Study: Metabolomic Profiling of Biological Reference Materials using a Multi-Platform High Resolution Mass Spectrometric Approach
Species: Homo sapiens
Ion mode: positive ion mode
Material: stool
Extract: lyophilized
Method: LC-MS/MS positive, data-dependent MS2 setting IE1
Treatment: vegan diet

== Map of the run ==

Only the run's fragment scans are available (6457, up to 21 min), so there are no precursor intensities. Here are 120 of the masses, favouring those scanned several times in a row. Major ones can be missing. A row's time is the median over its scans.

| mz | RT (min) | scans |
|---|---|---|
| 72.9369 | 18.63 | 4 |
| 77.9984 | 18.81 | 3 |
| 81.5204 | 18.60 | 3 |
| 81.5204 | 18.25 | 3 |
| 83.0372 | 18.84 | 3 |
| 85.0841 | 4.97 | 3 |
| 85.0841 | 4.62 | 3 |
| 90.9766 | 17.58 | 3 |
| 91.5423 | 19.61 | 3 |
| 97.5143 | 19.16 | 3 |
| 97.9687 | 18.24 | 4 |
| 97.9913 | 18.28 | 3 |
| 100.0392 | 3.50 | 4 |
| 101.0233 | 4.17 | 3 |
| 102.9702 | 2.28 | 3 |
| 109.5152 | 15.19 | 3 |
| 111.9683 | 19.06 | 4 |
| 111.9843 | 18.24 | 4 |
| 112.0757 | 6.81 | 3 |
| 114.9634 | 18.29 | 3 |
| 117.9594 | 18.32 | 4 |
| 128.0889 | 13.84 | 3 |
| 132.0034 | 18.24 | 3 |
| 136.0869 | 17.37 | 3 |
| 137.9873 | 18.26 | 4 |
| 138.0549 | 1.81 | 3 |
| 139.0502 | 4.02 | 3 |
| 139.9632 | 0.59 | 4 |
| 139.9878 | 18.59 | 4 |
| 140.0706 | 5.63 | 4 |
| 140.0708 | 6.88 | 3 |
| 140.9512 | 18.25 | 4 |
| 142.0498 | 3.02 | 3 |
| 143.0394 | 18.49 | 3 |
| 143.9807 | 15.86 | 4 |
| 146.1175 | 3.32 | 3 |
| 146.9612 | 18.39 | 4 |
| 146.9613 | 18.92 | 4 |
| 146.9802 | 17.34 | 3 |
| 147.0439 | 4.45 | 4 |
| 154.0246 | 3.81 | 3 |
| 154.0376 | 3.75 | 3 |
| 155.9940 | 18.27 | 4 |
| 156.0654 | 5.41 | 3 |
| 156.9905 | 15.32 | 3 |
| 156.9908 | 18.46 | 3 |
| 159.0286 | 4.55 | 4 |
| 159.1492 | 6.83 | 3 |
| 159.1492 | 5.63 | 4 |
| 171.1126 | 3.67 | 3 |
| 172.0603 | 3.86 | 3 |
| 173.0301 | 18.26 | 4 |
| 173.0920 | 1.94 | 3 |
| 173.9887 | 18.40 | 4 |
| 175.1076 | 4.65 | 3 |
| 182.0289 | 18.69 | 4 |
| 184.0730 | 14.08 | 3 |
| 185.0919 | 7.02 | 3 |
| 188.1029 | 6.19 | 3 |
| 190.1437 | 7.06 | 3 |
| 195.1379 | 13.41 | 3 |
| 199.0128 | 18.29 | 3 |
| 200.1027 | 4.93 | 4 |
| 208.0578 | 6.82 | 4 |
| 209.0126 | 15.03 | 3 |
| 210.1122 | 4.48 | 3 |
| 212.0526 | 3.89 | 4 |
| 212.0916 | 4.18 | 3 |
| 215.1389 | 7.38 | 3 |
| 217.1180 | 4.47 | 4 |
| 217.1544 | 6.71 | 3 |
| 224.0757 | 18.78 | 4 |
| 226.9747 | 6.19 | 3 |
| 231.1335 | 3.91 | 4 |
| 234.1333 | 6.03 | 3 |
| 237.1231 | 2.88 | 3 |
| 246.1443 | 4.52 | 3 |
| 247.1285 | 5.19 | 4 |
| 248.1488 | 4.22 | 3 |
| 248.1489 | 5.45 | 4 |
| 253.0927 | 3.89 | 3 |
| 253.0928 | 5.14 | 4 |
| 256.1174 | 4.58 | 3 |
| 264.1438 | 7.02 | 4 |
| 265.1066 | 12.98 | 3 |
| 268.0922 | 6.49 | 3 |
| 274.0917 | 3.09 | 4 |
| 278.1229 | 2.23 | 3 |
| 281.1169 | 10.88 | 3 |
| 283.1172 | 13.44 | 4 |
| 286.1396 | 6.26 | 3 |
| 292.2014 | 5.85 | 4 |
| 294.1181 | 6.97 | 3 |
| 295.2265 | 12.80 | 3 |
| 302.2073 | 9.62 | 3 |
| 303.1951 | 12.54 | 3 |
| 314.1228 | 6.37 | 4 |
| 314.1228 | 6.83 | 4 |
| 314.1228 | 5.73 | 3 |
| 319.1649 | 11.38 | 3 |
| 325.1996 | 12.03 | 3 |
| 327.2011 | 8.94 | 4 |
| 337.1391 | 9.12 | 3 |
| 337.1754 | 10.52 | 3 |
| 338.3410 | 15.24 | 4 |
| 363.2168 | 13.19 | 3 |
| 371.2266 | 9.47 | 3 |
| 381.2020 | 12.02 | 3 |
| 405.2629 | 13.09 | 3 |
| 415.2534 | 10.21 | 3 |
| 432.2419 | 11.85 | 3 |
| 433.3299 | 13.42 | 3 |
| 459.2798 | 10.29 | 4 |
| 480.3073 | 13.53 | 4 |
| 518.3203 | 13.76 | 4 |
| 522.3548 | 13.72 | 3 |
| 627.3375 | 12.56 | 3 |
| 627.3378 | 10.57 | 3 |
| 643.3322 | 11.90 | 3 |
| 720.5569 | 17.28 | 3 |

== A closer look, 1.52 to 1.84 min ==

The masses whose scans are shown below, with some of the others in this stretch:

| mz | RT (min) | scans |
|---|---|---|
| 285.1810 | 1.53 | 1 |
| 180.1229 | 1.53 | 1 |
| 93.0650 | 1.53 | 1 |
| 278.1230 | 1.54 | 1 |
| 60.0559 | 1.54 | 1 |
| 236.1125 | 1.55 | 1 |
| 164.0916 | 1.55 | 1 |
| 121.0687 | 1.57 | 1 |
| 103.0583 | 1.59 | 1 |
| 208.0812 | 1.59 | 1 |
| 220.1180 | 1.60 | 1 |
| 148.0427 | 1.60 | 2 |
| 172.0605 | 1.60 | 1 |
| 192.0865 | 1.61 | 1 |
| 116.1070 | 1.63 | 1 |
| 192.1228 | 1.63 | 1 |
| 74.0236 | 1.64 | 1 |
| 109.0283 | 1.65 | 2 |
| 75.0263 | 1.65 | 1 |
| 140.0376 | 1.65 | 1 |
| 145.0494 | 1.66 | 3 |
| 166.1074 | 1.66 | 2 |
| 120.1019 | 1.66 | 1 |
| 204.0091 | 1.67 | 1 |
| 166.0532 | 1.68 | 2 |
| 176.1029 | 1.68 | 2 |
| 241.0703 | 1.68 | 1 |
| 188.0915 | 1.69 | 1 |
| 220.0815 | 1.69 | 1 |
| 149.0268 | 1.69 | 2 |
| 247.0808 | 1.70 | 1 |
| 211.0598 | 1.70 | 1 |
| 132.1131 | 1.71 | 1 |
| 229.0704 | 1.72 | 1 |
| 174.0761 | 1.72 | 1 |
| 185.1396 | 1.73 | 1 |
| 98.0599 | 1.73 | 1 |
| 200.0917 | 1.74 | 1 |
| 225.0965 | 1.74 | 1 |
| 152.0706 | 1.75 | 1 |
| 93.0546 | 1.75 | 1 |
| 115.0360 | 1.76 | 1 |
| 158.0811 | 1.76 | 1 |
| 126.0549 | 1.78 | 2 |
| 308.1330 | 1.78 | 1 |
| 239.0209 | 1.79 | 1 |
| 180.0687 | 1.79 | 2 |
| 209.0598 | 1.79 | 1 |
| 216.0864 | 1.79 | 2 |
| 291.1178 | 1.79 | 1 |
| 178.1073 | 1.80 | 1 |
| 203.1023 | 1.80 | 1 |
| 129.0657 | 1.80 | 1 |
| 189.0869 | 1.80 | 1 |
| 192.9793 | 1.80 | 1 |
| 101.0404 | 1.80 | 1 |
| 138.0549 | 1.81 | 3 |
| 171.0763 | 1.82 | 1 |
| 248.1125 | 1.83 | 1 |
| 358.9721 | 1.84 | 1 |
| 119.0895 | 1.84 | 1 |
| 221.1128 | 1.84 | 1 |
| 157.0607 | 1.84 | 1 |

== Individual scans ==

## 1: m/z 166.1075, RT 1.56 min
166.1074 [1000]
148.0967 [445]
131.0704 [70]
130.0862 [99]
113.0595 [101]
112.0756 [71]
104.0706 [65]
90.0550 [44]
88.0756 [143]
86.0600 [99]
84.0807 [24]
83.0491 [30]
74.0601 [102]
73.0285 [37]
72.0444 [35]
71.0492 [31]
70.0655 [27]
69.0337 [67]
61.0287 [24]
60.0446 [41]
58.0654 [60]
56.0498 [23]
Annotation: Ion C6H16NO4+, likely [M+H]+ of C6H15NO4; structure open. Confidence 0.94.
Fragment ions: 166.1074 C6H16NO4+ (precursor); 148.0967 C6H14NO3+; 131.0704 C6H11O3+; 130.0862 C6H12NO2+; 113.0595 C6H9O2+; 112.0756 C6H10NO+; 104.0706 C4H10NO2+; 90.0550 C3H8NO2+; 88.0756 C4H10NO+; 86.0600 C4H8NO+; 84.0807 C5H10N+; 83.0491 C5H7O+; 74.0601 C3H8NO+; 73.0285 C3H5O2+; 72.0444 C3H6NO+; 71.0492 C4H7O+; 70.0655 C4H8N+; 69.0337 C4H5O+; 61.0287 C2H5O2+; 60.0446 C2H6NO+; 58.0654 C3H8N+; 56.0498 C3H6N+
Possible structures for C6H15NO4 [M+H]+ (probability): 4-(2-hydroxyethylamino)butane-1,2,3-triol, OCCNCC(O)C(O)CO 0.39; something else 0.61

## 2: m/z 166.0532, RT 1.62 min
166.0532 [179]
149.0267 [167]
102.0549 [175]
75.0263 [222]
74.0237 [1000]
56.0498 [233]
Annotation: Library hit: Methionine sulfoxide; C5H11NO3S; [M+H]+; CS(=O)CCC(N)C(=O)O.
Fragment ions: 166.0532 C5H12NO3S+ (precursor); 149.0267 C5H9O3S+; 102.0549 C4H8NO2+ from *CCC(N)C(=O)O; 74.0237 C2H4NO2+; 56.0498 C3H6N+

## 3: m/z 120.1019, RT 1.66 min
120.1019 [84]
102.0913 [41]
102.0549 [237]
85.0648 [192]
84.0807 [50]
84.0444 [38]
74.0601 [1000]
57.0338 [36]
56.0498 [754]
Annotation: Ion C5H14NO2+, likely [M+H]+ of C5H13NO2; structure open. Confidence 0.97.
Fragment ions: 120.1019 C5H14NO2+ (precursor); 102.0913 C5H12NO+; 85.0648 C5H9O+; 84.0807 C5H10N+; 74.0601 C3H8NO+; 56.0498 C3H6N+
Possible structures for C5H13NO2 [M+H]+ (probability): 2-(ethylamino)propane-1,1-diol, CCNC(C)C(O)O 0.35; something else 0.65

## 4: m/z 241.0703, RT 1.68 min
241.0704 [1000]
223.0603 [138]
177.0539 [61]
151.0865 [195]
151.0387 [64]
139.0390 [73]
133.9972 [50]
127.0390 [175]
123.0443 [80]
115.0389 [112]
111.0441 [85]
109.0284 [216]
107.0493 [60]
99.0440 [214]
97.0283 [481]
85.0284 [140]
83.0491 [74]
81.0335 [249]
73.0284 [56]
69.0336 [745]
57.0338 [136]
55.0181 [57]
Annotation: Composition C11H13O6+; not identified further. Confidence 0.98.
Fragment ions: 241.0704 C11H13O6+ (precursor); 223.0603 C11H11O5+; 177.0539 C10H9O3+; 151.0387 C8H7O3+; 139.0390 C7H7O3+; 127.0390 C6H7O3+; 123.0443 C7H7O2+; 115.0389 C5H7O3+; 111.0441 C6H7O2+; 109.0284 C6H5O2+; 107.0493 C7H7O+; 99.0440 C5H7O2+; 97.0283 C5H5O2+; 85.0284 C4H5O2+; 83.0491 C5H7O+; 81.0335 C5H5O+; 73.0284 C3H5O2+; 69.0336 C4H5O+; 57.0338 C3H5O+; 55.0181 C3H3O+

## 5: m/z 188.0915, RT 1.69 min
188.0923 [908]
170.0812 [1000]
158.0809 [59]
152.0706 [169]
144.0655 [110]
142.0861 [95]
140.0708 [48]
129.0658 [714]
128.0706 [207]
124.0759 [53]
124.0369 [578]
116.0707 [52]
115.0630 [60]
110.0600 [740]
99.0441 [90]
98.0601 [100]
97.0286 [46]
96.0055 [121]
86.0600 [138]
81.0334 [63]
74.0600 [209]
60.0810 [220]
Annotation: Composition C8H14NO4+; not identified further. Confidence 0.99.
Fragment ions: 188.0923 C8H14NO4+ (precursor); 170.0812 C8H12NO3+; 158.0809 C7H12NO3+; 152.0706 C8H10NO2+; 144.0655 C6H10NO3+; 142.0861 C7H12NO2+; 140.0708 C7H10NO2+; 128.0706 C6H10NO2+; 124.0759 C7H10NO+; 116.0707 C5H10NO2+; 110.0600 C6H8NO+; 99.0441 C5H7O2+; 98.0601 C5H8NO+; 97.0286 C5H5O2+; 86.0600 C4H8NO+; 81.0334 C5H5O+; 74.0600 C3H8NO+; 60.0810 C3H10N+

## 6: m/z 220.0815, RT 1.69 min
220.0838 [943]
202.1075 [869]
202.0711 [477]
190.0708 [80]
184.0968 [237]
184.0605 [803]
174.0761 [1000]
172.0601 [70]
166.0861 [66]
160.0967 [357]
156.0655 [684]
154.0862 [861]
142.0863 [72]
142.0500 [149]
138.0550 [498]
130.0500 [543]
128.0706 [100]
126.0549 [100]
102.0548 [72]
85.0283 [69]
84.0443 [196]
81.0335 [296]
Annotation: Ion C8H14NO6+, likely [M+H]+ of C8H13NO6; structure open. Confidence 0.83. Class: Carboxylic acids and derivatives.
Fragment ions: 220.0838 C8H14NO6+ (precursor); 202.0711 C8H12NO5+; 190.0708 C7H12NO5+; 184.0605 C8H10NO4+; 174.0761 C7H12NO4+; 172.0601 C7H10NO4+; 156.0655 C7H10NO3+; 142.0863 C7H12NO2+; 142.0500 C6H8NO3+; 138.0550 C7H8NO2+; 130.0500 C5H8NO3+; 128.0706 C6H10NO2+; 126.0549 C6H8NO2+; 102.0548 C4H8NO2+; 85.0283 C4H5O2+; 84.0443 C4H6NO+; 81.0335 C5H5O+

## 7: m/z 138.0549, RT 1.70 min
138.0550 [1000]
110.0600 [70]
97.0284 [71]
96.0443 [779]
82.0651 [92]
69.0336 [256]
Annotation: Composition C7H8NO2+; not identified further. Confidence 1.00.
Fragment ions: 138.0550 C7H8NO2+ (precursor); 110.0600 C6H8NO+; 97.0284 C5H5O2+; 96.0443 C5H6NO+; 82.0651 C5H8N+; 69.0336 C4H5O+

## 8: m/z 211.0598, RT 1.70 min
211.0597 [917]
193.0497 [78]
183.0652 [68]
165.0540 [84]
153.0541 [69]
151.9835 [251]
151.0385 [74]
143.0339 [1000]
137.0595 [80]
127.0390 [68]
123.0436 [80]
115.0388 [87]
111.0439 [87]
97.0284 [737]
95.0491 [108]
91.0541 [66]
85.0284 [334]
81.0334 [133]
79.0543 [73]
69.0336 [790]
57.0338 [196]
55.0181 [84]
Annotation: Composition C10H11O5+; not identified further. Confidence 0.99.
Fragment ions: 211.0597 C10H11O5+ (precursor); 193.0497 C10H9O4+; 183.0652 C9H11O4+; 165.0540 C9H9O3+; 153.0541 C8H9O3+; 151.0385 C8H7O3+; 143.0339 C6H7O4+; 137.0595 C8H9O2+; 127.0390 C6H7O3+; 123.0436 C7H7O2+; 115.0388 C5H7O3+; 111.0439 C6H7O2+; 97.0284 C5H5O2+; 95.0491 C6H7O+; 91.0541 C7H7+; 85.0284 C4H5O2+; 81.0334 C5H5O+; 79.0543 C6H7+; 69.0336 C4H5O+; 57.0338 C3H5O+; 55.0181 C3H3O+

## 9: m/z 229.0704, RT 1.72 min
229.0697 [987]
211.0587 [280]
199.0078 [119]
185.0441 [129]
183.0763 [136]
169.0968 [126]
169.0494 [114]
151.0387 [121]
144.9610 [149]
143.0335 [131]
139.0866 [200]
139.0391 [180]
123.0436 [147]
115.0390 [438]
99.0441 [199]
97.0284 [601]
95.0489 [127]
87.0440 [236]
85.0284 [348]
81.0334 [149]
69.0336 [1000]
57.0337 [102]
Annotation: Composition C10H13O6+; not identified further. Confidence 0.99.
Fragment ions: 229.0697 C10H13O6+ (precursor); 185.0441 C8H9O5+; 169.0494 C8H9O4+; 151.0387 C8H7O3+; 143.0335 C6H7O4+; 139.0391 C7H7O3+; 123.0436 C7H7O2+; 115.0390 C5H7O3+; 99.0441 C5H7O2+; 97.0284 C5H5O2+; 95.0489 C6H7O+; 87.0440 C4H7O2+; 85.0284 C4H5O2+; 81.0334 C5H5O+; 69.0336 C4H5O+; 57.0337 C3H5O+

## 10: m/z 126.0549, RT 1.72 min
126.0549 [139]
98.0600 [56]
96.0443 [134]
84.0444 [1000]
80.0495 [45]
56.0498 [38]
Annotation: Composition C6H8NO2+; not identified further. Confidence 1.00.
Fragment ions: 126.0549 C6H8NO2+ (precursor); 98.0600 C5H8NO+; 96.0443 C5H6NO+; 84.0444 C4H6NO+; 80.0495 C5H6N+

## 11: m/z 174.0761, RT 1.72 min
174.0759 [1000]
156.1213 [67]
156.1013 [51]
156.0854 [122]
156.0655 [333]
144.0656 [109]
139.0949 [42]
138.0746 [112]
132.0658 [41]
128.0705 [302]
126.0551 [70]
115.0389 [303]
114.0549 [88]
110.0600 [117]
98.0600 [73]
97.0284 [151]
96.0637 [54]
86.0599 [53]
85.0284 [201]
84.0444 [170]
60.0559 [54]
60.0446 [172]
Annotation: Composition C7H12NO4+; not identified further. Confidence 0.99.
Fragment ions: 174.0759 C7H12NO4+ (precursor); 156.0655 C7H10NO3+; 144.0656 C6H10NO3+; 132.0658 C5H10NO3+; 128.0705 C6H10NO2+; 126.0551 C6H8NO2+; 115.0389 C5H7O3+; 114.0549 C5H8NO2+; 110.0600 C6H8NO+; 98.0600 C5H8NO+; 97.0284 C5H5O2+; 86.0599 C4H8NO+; 85.0284 C4H5O2+; 84.0444 C4H6NO+; 60.0446 C2H6NO+

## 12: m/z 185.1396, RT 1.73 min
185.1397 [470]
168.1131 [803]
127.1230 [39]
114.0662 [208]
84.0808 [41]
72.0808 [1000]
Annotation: Ion C8H17N4O+, likely [M+H]+ of C8H16N4O; structure open. Confidence 0.94.
Fragment ions: 185.1397 C8H17N4O+ (precursor); 168.1131 C8H14N3O+; 114.0662 C4H8N3O+; 84.0808 C5H10N+; 72.0808 C4H10N+

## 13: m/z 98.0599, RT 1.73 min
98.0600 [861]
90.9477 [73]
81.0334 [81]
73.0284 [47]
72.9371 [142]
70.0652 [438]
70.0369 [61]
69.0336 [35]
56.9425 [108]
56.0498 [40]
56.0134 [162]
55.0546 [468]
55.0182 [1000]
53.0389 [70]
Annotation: Composition C5H8NO+; not identified further. Possibly formed in the source. Confidence 1.00.
Fragment ions: 98.0600 C5H8NO+ (precursor); 81.0334 C5H5O+; 70.0652 C4H8N+; 56.0134 C2H2NO+; 55.0546 C4H7+; 55.0182 C3H3O+; 53.0389 C4H5+

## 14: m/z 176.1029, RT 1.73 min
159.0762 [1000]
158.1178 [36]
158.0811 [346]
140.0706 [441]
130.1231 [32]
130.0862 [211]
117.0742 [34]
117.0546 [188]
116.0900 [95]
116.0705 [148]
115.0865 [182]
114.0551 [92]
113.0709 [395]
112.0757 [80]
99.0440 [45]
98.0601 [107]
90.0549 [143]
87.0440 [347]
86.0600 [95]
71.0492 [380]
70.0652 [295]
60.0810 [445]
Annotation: Ion C6H14N3O3+, likely [M+H]+ of C6H13N3O3; structure open. Confidence 0.94.
Fragment ions: 159.0762 C6H11N2O3+; 117.0546 C5H9O3+; 116.0705 C5H10NO2+; 115.0865 C5H11N2O+; 114.0551 C5H8NO2+; 113.0709 C5H9N2O+; 99.0440 C5H7O2+; 98.0601 C5H8NO+; 90.0549 C3H8NO2+; 87.0440 C4H7O2+; 86.0600 C4H8NO+; 71.0492 C4H7O+; 70.0652 C4H8N+; 60.0810 C3H10N+
Possible structures for C6H13N3O3 [M+H]+ (probability): Citrulline, NC(=O)NCCCC(N)C(=O)O 0.26; something else 0.74

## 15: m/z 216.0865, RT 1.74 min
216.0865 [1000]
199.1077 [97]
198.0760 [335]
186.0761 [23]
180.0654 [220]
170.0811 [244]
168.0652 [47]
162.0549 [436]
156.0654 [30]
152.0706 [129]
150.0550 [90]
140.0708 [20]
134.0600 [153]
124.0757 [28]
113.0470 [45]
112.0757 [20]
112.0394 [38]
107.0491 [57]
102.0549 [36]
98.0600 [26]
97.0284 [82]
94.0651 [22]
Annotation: Composition C9H14NO5+; not identified further. Confidence 1.00.
Fragment ions: 216.0865 C9H14NO5+ (precursor); 198.0760 C9H12NO4+; 186.0761 C8H12NO4+; 180.0654 C9H10NO3+; 170.0811 C8H12NO3+; 168.0652 C8H10NO3+; 162.0549 C9H8NO2+; 156.0654 C7H10NO3+; 152.0706 C8H10NO2+; 150.0550 C8H8NO2+; 140.0708 C7H10NO2+; 134.0600 C8H8NO+; 124.0757 C7H10NO+; 112.0757 C6H10NO+; 112.0394 C5H6NO2+; 107.0491 C7H7O+; 102.0549 C4H8NO2+; 98.0600 C5H8NO+; 97.0284 C5H5O2+; 94.0651 C6H8N+

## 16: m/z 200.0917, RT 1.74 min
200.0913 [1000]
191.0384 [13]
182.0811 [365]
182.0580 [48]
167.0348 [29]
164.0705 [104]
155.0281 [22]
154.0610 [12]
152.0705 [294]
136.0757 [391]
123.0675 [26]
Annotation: Ion C9H14NO4+, likely [M+H]+ of C9H13NO4; structure open. Confidence 0.84.
Fragment ions: 200.0913 C9H14NO4+ (precursor); 182.0811 C9H12NO3+; 182.0580 C9H10O4+•; 164.0705 C9H10NO2+; 152.0705 C8H10NO2+; 136.0757 C8H10NO+
Possible structures for C9H13NO4 [M+H]+ (probability): Cc1ncc(CO)c(C(O)CO)c1O (in silico) 0.12; something else 0.88

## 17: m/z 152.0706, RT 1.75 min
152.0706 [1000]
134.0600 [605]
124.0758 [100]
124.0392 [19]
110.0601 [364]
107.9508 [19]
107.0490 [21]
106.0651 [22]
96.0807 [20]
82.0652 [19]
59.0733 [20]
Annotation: Composition C8H10NO2+; not identified further. Confidence 1.00.
Fragment ions: 152.0706 C8H10NO2+ (precursor); 134.0600 C8H8NO+; 124.0758 C7H10NO+; 110.0601 C6H8NO+

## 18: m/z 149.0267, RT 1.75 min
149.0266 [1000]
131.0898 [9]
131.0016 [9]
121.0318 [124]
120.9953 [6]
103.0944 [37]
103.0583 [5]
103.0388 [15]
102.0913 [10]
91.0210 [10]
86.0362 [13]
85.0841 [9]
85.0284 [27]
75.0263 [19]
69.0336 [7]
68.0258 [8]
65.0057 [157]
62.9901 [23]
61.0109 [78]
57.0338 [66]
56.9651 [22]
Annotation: Elutes with scan 2, and the two masses fit one molecule, C5H11NO3S, as [M+H]+ there and [M+H-NH3]+ here. That would make the ion C5H9O3S+.
Fragment ions: 149.0266 C5H9O3S+ (precursor); 121.0318 C4H9O2S+; 103.0388 C4H7O3+; 91.0210 C3H7OS+; 85.0284 C4H5O2+; 75.0263 C3H7S+; 69.0336 C4H5O+; 65.0057 CH5OS+; 62.9901 CH3OS+; 61.0109 C2H5S+; 57.0338 C3H5O+

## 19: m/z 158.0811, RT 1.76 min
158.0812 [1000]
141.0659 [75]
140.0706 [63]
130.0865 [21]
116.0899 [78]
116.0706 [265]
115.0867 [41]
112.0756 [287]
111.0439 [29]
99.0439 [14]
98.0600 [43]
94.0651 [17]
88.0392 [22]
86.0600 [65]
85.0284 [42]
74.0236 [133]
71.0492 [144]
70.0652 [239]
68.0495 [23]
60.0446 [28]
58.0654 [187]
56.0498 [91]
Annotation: Composition C7H12NO3+; not identified further. Confidence 1.00.
Fragment ions: 158.0812 C7H12NO3+ (precursor); 140.0706 C7H10NO2+; 130.0865 C6H12NO2+; 116.0706 C5H10NO2+; 112.0756 C6H10NO+; 111.0439 C6H7O2+; 99.0439 C5H7O2+; 98.0600 C5H8NO+; 94.0651 C6H8N+; 88.0392 C3H6NO2+; 86.0600 C4H8NO+; 85.0284 C4H5O2+; 74.0236 C2H4NO2+; 71.0492 C4H7O+; 70.0652 C4H8N+; 68.0495 C4H6N+; 60.0446 C2H6NO+; 58.0654 C3H8N+; 56.0498 C3H6N+

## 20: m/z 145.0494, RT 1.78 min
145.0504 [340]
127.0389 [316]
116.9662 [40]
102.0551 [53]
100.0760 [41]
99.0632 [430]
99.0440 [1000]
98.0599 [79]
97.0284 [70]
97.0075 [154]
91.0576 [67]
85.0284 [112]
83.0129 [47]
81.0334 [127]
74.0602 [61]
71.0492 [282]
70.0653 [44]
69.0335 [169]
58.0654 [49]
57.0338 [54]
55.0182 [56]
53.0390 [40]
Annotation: Composition C6H9O4+; not identified further. Confidence 1.00.
Fragment ions: 145.0504 C6H9O4+ (precursor); 127.0389 C6H7O3+; 99.0440 C5H7O2+; 97.0284 C5H5O2+; 85.0284 C4H5O2+; 83.0129 C4H3O2+; 81.0334 C5H5O+; 71.0492 C4H7O+; 69.0335 C4H5O+; 57.0338 C3H5O+; 55.0182 C3H3O+; 53.0390 C4H5+

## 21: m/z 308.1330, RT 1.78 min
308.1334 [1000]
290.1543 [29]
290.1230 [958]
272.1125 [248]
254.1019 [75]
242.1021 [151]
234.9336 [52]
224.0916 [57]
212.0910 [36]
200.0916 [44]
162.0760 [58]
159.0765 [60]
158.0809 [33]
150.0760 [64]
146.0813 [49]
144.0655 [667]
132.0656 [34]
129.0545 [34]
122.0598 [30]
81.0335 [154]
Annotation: Composition C12H22NO8+; not identified further. Confidence 1.00.
Fragment ions: 308.1334 C12H22NO8+ (precursor); 290.1230 C12H20NO7+; 272.1125 C12H18NO6+; 254.1019 C12H16NO5+; 242.1021 C11H16NO5+; 224.0916 C11H14NO4+; 200.0916 C9H14NO4+; 162.0760 C6H12NO4+; 150.0760 C5H12NO4+; 146.0813 C6H12NO3+; 144.0655 C6H10NO3+; 81.0335 C5H5O+

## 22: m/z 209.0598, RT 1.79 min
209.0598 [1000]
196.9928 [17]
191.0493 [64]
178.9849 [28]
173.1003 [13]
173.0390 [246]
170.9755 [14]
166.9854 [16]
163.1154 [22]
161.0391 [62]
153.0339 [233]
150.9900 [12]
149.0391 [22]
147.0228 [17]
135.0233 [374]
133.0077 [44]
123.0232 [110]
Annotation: Level 4: C14H9O2+.

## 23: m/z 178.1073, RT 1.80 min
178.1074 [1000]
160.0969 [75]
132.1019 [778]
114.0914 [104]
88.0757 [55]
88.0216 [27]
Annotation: Ion C7H16NO4+, likely [M+H]+ of C7H15NO4; structure open. Confidence 0.97.
Fragment ions: 178.1074 C7H16NO4+ (precursor); 160.0969 C7H14NO3+; 132.1019 C6H14NO2+; 114.0914 C6H12NO+; 88.0757 C4H10NO+
Possible structures for C7H15NO4 [M+H]+ (probability): CC(CO)NC(C(=O)O)C(C)O 0.39; CC(NC(C)(C)C(=O)O)C(O)O 0.07; 2-[bis(2-hydroxyethyl)amino]propanoic acid, CC(C(=O)O)N(CCO)CCO (in silico) 0.03; something else 0.51

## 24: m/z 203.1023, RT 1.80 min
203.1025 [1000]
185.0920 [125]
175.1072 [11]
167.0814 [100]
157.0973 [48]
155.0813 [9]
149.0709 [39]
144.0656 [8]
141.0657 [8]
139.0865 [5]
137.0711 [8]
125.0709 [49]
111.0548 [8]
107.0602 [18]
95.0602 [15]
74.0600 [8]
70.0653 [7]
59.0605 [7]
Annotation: Composition C8H15N2O4+; not identified further. Confidence 0.99.
Fragment ions: 203.1025 C8H15N2O4+ (precursor); 185.0920 C8H13N2O3+; 175.1072 C7H15N2O3+; 167.0814 C8H11N2O2+; 157.0973 C7H13N2O2+; 155.0813 C7H11N2O2+; 149.0709 C8H9N2O+; 144.0656 C6H10NO3+; 141.0657 C6H9N2O2+; 139.0865 C7H11N2O+; 137.0711 C7H9N2O+; 125.0709 C6H9N2O+; 111.0548 C5H7N2O+; 107.0602 C6H7N2+; 95.0602 C5H7N2+; 74.0600 C3H8NO+; 70.0653 C4H8N+; 59.0605 C2H7N2+

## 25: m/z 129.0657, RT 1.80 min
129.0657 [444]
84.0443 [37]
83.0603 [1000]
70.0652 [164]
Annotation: Ion C5H9N2O2+, likely [M+H]+ of C5H8N2O2; structure open. Confidence 0.86. Class: Carboxylic acids and derivatives.
Fragment ions: 129.0657 C5H9N2O2+ (precursor); 83.0603 C4H7N2+; 70.0652 C4H8N+
Possible structures for C5H8N2O2 [M+H]+ (probability): 1,4,5,6-tetrahydropyridazine-6-carboxylic acid, O=C(O)C1CCC=NN1 0.09; 3-methyl-4,5-dihydro-1H-pyrazole-5-carboxylic acid, CC1=NNC(C(=O)O)C1 0.08; 1,2,5,6-tetrahydropyrimidine-6-carboxylic acid, O=C(O)C1CC=NCN1 0.07; 2-Amino-4-cyanobutanoic acid, N#CCCC(N)C(=O)O 0.06; something else 0.70

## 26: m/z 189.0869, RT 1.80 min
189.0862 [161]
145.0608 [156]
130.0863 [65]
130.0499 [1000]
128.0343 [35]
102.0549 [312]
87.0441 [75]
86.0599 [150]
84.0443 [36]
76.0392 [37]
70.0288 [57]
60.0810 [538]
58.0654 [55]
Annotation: Ion C7H13N2O4+, likely [M+H]+ of C7H12N2O4; structure open. Confidence 0.73.
Fragment ions: 189.0862 C7H13N2O4+ (precursor); 145.0608 C5H9N2O3+; 130.0863 C6H12NO2+; 130.0499 C5H8NO3+; 102.0549 C4H8NO2+; 87.0441 C4H7O2+; 86.0599 C4H8NO+; 70.0288 C3H4NO+; 60.0810 C3H10N+; 58.0654 C3H8N+

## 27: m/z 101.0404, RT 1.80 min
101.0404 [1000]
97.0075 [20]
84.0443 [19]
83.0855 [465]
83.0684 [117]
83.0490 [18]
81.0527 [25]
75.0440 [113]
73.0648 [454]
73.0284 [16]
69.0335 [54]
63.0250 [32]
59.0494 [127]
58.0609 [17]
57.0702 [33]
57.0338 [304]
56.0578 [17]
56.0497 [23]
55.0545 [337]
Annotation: By mass alone: 55.0545 C4H7+. No confident formula. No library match.

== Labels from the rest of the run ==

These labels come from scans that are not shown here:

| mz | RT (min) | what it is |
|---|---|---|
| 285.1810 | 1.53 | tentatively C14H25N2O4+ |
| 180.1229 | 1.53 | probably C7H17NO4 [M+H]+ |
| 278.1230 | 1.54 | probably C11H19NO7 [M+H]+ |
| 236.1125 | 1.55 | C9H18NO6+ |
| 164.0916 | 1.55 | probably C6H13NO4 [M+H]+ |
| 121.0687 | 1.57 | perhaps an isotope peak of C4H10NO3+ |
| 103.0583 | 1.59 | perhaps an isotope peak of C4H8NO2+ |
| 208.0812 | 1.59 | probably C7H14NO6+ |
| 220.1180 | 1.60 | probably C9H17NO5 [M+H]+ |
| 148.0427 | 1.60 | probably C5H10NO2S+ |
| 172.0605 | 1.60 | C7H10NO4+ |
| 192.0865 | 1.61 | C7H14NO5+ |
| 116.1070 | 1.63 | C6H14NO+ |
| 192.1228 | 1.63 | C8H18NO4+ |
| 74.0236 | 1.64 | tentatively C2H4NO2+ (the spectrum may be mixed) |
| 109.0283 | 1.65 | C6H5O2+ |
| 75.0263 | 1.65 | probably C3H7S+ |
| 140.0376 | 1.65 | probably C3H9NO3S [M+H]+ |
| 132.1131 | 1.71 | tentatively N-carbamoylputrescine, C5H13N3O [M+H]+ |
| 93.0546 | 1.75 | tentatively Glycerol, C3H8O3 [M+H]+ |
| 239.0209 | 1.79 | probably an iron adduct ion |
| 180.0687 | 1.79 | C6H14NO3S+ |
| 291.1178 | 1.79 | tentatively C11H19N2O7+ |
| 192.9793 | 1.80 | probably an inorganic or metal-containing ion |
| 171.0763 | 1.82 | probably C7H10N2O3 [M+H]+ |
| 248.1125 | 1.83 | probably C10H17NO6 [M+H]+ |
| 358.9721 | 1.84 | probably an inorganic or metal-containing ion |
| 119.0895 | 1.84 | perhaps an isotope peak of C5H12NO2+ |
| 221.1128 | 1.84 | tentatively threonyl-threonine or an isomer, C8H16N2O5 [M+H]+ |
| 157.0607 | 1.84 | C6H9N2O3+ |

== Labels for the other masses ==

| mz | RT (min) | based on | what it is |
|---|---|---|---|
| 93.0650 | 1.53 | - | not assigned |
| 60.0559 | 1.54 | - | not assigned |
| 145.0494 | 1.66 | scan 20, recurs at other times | C6H9O4+ (perhaps background, or a peak's tail) |
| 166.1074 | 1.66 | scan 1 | probably C6H15NO4 [M+H]+ |
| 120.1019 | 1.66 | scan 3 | probably C5H13NO2 [M+H]+ |
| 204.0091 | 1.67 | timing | probably [M+K]+ of the molecule that gives 166.0532 (putatively Methionine sulfoxide) |
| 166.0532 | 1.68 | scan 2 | putatively Methionine sulfoxide, C5H11NO3S [M+H]+ |
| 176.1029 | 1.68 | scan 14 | probably C6H13N3O3 [M+H]+ |
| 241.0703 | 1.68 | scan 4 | C11H13O6+ |
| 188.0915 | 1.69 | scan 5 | C8H14NO4+ |
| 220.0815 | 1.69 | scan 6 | probably C8H13NO6 [M+H]+ |
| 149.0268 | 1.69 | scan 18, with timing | probably [M+H-NH3]+ of the molecule that gives 166.0532 (putatively Methionine sulfoxide) |
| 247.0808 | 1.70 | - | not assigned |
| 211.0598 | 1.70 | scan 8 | C10H11O5+ |
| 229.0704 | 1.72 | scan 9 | C10H13O6+ |
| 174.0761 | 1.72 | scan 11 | C7H12NO4+ |
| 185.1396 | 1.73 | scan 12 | probably C8H16N4O [M+H]+ |
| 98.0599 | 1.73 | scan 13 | C5H8NO+ |
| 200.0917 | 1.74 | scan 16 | probably C9H13NO4 [M+H]+ |
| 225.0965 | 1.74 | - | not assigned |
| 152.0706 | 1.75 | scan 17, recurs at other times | C8H10NO2+ (perhaps background, or a peak's tail) |
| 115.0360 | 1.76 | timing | probably [M+Na]+ of the molecule that gives 93.0546 (tentatively Glycerol) |
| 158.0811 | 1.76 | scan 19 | C7H12NO3+ |
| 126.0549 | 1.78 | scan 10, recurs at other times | C6H8NO2+ (perhaps background, or a peak's tail) |
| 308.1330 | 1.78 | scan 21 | C12H22NO8+ |
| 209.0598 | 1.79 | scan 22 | C14H9O2+ |
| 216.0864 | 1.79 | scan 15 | C9H14NO5+ |
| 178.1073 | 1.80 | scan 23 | probably C7H15NO4 [M+H]+ |
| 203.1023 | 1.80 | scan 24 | C8H15N2O4+ |
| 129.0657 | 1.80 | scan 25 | probably C5H8N2O2 [M+H]+ |
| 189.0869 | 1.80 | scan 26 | probably C7H12N2O4 [M+H]+ |
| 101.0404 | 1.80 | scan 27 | not assigned |
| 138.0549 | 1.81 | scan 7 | C7H8NO2+ |

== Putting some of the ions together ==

- At 1.68 min, 3 masses probably come from one molecule, putatively Methionine sulfoxide (C5H11NO3S): 166.0532 [M+H]+, 204.0091 [M+K]+ and 149.0268 [M+H-NH3]+.
- At 1.75 min, 2 masses probably come from one molecule, tentatively Glycerol (C3H8O3): 93.0546 [M+H]+ and 115.0360 [M+Na]+.